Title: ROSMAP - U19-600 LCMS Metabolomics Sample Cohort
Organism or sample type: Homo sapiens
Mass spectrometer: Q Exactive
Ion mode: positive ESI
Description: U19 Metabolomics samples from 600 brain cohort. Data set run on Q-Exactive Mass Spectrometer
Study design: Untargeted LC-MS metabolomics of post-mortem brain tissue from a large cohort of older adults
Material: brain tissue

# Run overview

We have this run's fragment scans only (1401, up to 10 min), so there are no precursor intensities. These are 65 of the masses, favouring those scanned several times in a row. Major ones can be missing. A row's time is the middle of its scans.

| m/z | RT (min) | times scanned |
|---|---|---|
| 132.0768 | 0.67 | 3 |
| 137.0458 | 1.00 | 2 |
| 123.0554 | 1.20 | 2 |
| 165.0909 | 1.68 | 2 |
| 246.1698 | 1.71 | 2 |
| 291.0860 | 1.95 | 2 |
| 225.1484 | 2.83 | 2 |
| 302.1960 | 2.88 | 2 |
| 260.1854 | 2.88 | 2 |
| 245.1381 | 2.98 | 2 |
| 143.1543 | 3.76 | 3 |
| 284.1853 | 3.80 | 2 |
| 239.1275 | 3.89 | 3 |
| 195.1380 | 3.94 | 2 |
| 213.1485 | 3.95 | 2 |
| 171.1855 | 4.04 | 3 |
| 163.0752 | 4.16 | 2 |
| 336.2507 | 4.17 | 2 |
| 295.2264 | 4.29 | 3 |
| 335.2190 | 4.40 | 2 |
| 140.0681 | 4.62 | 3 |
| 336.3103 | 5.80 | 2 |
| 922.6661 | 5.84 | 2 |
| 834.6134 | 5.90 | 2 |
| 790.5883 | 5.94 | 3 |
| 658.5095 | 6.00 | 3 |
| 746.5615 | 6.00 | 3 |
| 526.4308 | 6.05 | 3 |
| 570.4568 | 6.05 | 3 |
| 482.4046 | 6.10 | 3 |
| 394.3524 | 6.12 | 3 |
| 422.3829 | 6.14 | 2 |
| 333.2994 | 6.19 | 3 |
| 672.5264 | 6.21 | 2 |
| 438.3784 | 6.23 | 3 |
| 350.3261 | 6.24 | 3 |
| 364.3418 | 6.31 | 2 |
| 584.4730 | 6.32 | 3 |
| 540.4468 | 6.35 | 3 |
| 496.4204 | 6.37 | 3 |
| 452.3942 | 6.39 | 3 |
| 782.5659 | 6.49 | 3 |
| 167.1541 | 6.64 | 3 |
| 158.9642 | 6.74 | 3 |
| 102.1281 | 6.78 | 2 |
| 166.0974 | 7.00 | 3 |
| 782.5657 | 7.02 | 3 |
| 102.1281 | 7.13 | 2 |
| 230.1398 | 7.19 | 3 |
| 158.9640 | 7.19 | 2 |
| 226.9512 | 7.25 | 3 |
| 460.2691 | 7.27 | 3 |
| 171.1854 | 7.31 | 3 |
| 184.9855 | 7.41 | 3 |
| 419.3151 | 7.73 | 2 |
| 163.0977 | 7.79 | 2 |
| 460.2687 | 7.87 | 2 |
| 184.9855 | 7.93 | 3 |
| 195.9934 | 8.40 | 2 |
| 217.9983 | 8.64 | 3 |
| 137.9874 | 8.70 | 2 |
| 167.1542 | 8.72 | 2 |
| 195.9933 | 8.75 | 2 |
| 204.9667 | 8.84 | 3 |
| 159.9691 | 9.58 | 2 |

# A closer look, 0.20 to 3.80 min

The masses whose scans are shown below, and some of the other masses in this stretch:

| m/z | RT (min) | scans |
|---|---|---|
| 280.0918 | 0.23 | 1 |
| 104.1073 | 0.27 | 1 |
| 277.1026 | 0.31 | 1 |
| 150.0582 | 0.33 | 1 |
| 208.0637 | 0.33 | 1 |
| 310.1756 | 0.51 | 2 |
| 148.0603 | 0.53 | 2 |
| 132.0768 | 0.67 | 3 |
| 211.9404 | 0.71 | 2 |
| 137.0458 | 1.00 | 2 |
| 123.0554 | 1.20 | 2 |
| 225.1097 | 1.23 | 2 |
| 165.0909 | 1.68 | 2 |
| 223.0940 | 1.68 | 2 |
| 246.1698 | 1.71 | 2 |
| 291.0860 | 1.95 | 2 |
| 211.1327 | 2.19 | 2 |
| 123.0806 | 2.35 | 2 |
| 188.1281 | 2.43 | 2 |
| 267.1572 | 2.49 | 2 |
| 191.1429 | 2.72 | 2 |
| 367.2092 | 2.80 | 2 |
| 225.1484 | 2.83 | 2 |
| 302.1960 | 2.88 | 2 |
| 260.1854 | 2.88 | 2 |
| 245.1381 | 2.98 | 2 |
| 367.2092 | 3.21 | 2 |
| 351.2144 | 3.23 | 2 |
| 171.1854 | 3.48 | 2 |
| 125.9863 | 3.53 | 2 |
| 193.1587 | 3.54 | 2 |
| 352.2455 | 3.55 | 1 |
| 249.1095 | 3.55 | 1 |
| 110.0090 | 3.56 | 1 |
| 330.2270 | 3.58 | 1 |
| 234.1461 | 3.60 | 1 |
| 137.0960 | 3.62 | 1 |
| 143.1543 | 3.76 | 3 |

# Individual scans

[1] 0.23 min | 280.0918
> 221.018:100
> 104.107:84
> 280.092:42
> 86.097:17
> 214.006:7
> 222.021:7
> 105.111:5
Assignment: Fragment formulas: 221.018 C5H11NaO6P+, 104.107 C5H14NO+, 86.097 C5H12N+. [M+Na]+ of C8H20NO6P: Glycero-3-phosphocholine, C[N+](C)(C)CCOP(=O)([O-])OCC(O)CO.
Chance of each structure for C8H20NO6P [M+Na]+: Glycero-3-phosphocholine, C[N+](C)(C)CCOP(=O)([O-])OCC(O)CO, p=0.97; none of these, p=0.03

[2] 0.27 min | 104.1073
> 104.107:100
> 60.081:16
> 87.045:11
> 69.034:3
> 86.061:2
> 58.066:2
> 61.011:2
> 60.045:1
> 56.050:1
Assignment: Peaks explained: 60.081 C3H10N+, 60.045 C2H6NO+, 58.066 C3H8N+. [M]+ of C5H14NO: Choline, C[N+](C)(C)CCO. Class: Organonitrogen compounds.
Chance of each structure for C5H14NO [M]+: Choline, C[N+](C)(C)CCO, p=0.93; none of these, p=0.07

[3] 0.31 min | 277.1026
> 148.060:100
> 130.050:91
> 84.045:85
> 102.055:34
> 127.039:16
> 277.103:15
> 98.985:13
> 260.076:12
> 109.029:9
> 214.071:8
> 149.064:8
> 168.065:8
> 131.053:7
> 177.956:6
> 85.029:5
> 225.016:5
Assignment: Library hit: .gamma.-Glutamyl-L-glutamic Acid; C10H16N2O7; [M+H]+; C(CC(=O)NC(CCC(=O)O)C(=O)O)C(N)C(=O)O.

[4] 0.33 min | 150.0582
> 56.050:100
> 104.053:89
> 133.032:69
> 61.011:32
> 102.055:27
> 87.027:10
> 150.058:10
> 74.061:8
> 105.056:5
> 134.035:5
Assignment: Neutral formula C5H11NO2S ([M+H]+); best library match Methionine, SMILES CSCCC(N)C(=O)O.

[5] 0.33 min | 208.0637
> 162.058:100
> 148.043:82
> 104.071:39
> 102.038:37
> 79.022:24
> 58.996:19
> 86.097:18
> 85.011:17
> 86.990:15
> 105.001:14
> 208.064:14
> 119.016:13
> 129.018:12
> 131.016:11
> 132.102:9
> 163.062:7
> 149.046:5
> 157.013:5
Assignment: Ion C7H14NO4S+, likely [M+H]+ of C7H13NO4S; structure open. Class: Carboxylic acids and derivatives.
Chance of each structure for C7H13NO4S [M+H]+: CC(CC(=O)O)NC(CS)C(=O)O (in silico), p=0.18; 3-(2-amino-2-carboxyethyl)sulfanylbutanoic acid, CC(CC(=O)O)SCC(N)C(=O)O, p=0.07; none of these, p=0.75

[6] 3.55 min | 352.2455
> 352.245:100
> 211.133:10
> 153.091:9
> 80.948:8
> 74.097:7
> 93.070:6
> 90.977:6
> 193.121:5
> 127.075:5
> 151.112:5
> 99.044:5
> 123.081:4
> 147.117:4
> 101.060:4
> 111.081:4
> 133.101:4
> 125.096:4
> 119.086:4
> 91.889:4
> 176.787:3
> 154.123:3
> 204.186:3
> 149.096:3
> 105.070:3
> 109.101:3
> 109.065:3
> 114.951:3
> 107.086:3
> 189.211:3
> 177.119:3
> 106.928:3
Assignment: Best ion formula, uncertain: C18H35NNaO4+. This ion alone may not settle the call.

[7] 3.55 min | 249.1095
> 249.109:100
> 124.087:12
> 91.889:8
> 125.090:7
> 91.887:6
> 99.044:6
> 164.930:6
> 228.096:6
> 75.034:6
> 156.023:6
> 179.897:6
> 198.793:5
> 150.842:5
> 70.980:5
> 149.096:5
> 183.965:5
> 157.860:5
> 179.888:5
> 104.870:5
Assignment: Best ion formula, uncertain: C12H18NaO4+. This scan alone may not settle the call.

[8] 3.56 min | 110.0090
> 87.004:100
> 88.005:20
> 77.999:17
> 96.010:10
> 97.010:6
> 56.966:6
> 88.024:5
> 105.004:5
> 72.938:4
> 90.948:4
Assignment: Probably not a sample metabolite as such: magnesium adduct ion, MgC3H4NO2+.

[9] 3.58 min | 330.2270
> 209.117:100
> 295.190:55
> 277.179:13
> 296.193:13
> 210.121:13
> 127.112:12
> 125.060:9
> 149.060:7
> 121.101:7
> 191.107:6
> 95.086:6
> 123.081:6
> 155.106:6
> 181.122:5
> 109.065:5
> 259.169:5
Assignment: Losses from the precursor: H2O + NH3 to 295.190. Ion C17H32NO5+, likely [M+NH4]+ of C17H28O5; structure open. Some main peaks are unassigned, so the spectrum may be mixed.

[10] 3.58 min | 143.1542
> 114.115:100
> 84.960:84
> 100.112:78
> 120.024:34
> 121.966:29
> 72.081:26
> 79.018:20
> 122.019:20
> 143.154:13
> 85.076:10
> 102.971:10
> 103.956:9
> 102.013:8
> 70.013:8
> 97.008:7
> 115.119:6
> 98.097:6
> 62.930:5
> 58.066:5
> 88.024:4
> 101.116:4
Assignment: Ion C8H19N2+, likely [M+H]+ of C8H18N2; structure open.

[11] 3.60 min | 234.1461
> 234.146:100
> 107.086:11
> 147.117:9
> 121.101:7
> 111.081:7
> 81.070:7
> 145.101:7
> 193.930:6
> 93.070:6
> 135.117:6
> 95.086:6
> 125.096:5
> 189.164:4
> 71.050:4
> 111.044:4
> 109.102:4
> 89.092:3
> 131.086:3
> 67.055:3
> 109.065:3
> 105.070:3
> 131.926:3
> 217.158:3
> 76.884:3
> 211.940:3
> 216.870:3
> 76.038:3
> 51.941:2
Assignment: Ion C12H21NNaO2+, likely [M+Na]+ of C12H21NO2; structure open. This ion alone may not settle the call.

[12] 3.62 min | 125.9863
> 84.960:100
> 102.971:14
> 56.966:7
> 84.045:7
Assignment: Probably not a sample metabolite as such: calcium adduct ion, CaC3H4NO2+.

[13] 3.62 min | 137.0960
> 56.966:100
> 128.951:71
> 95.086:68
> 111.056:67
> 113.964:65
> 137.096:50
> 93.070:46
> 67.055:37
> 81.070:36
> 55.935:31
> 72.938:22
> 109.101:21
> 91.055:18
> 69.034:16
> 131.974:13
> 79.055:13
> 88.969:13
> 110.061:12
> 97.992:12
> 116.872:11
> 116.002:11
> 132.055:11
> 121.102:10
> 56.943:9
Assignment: Losses from the precursor: CO to 109.101, C2H2O to 95.086, C2H6O to 91.055, C5H8 to 69.034. Assigned ions: 109.101 C8H13+, 95.086 C7H11+, 93.070 C7H9+, 91.055 C7H7+, 81.070 C6H9+, 67.055 C5H7+. Ion C9H13O+, likely [M+H]+ of C9H12O; structure open.

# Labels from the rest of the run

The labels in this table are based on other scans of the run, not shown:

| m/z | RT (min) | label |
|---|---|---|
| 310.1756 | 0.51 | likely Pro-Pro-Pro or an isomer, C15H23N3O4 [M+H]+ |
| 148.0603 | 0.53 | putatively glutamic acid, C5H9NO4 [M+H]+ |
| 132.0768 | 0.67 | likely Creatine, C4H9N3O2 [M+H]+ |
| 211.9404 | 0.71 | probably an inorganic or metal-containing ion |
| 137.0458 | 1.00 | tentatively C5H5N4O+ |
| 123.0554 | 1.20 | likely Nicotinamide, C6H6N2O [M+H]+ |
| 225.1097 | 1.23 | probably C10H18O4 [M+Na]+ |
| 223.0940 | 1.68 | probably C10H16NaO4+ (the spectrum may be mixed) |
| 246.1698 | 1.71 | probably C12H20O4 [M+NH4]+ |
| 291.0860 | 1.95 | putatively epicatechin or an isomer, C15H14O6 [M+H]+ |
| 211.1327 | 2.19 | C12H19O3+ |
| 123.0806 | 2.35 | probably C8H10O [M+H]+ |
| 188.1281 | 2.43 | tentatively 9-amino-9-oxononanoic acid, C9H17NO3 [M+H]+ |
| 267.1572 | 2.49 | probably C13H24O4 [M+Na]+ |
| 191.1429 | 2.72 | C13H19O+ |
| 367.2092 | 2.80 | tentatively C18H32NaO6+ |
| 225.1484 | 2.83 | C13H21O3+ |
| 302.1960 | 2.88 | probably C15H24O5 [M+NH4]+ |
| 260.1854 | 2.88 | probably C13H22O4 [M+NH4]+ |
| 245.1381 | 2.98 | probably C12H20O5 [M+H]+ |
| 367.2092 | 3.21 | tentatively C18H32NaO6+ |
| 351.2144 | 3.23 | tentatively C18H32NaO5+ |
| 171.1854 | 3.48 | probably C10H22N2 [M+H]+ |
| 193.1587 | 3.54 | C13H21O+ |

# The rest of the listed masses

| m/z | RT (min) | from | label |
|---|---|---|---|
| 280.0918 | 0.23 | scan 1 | Glycero-3-phosphocholine, C8H20NO6P [M+Na]+ |
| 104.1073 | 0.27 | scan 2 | Choline, C5H14NO [M]+ |
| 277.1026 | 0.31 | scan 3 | putatively .gamma.-Glutamyl-L-glutamic Acid, C10H16N2O7 [M+H]+ |
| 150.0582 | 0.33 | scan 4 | putatively Methionine, C5H11NO2S [M+H]+ |
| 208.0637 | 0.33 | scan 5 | probably C7H13NO4S [M+H]+ |
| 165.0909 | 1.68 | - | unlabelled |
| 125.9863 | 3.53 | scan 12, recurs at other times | probably a calcium adduct ion (perhaps background, or a peak's tail) |
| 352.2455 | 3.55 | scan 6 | tentatively C18H35NNaO4+ |
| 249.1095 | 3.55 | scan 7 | tentatively C12H18NaO4+ |
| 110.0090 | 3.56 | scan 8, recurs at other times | probably a magnesium adduct ion (perhaps background, or a peak's tail) |
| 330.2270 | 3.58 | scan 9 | probably C17H28O5 [M+NH4]+ (the spectrum may be mixed) |
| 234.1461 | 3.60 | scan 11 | probably C12H21NO2 [M+Na]+ |
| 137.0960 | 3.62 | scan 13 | probably C9H12O [M+H]+ |
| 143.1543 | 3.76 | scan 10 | probably C8H18N2 [M+H]+ |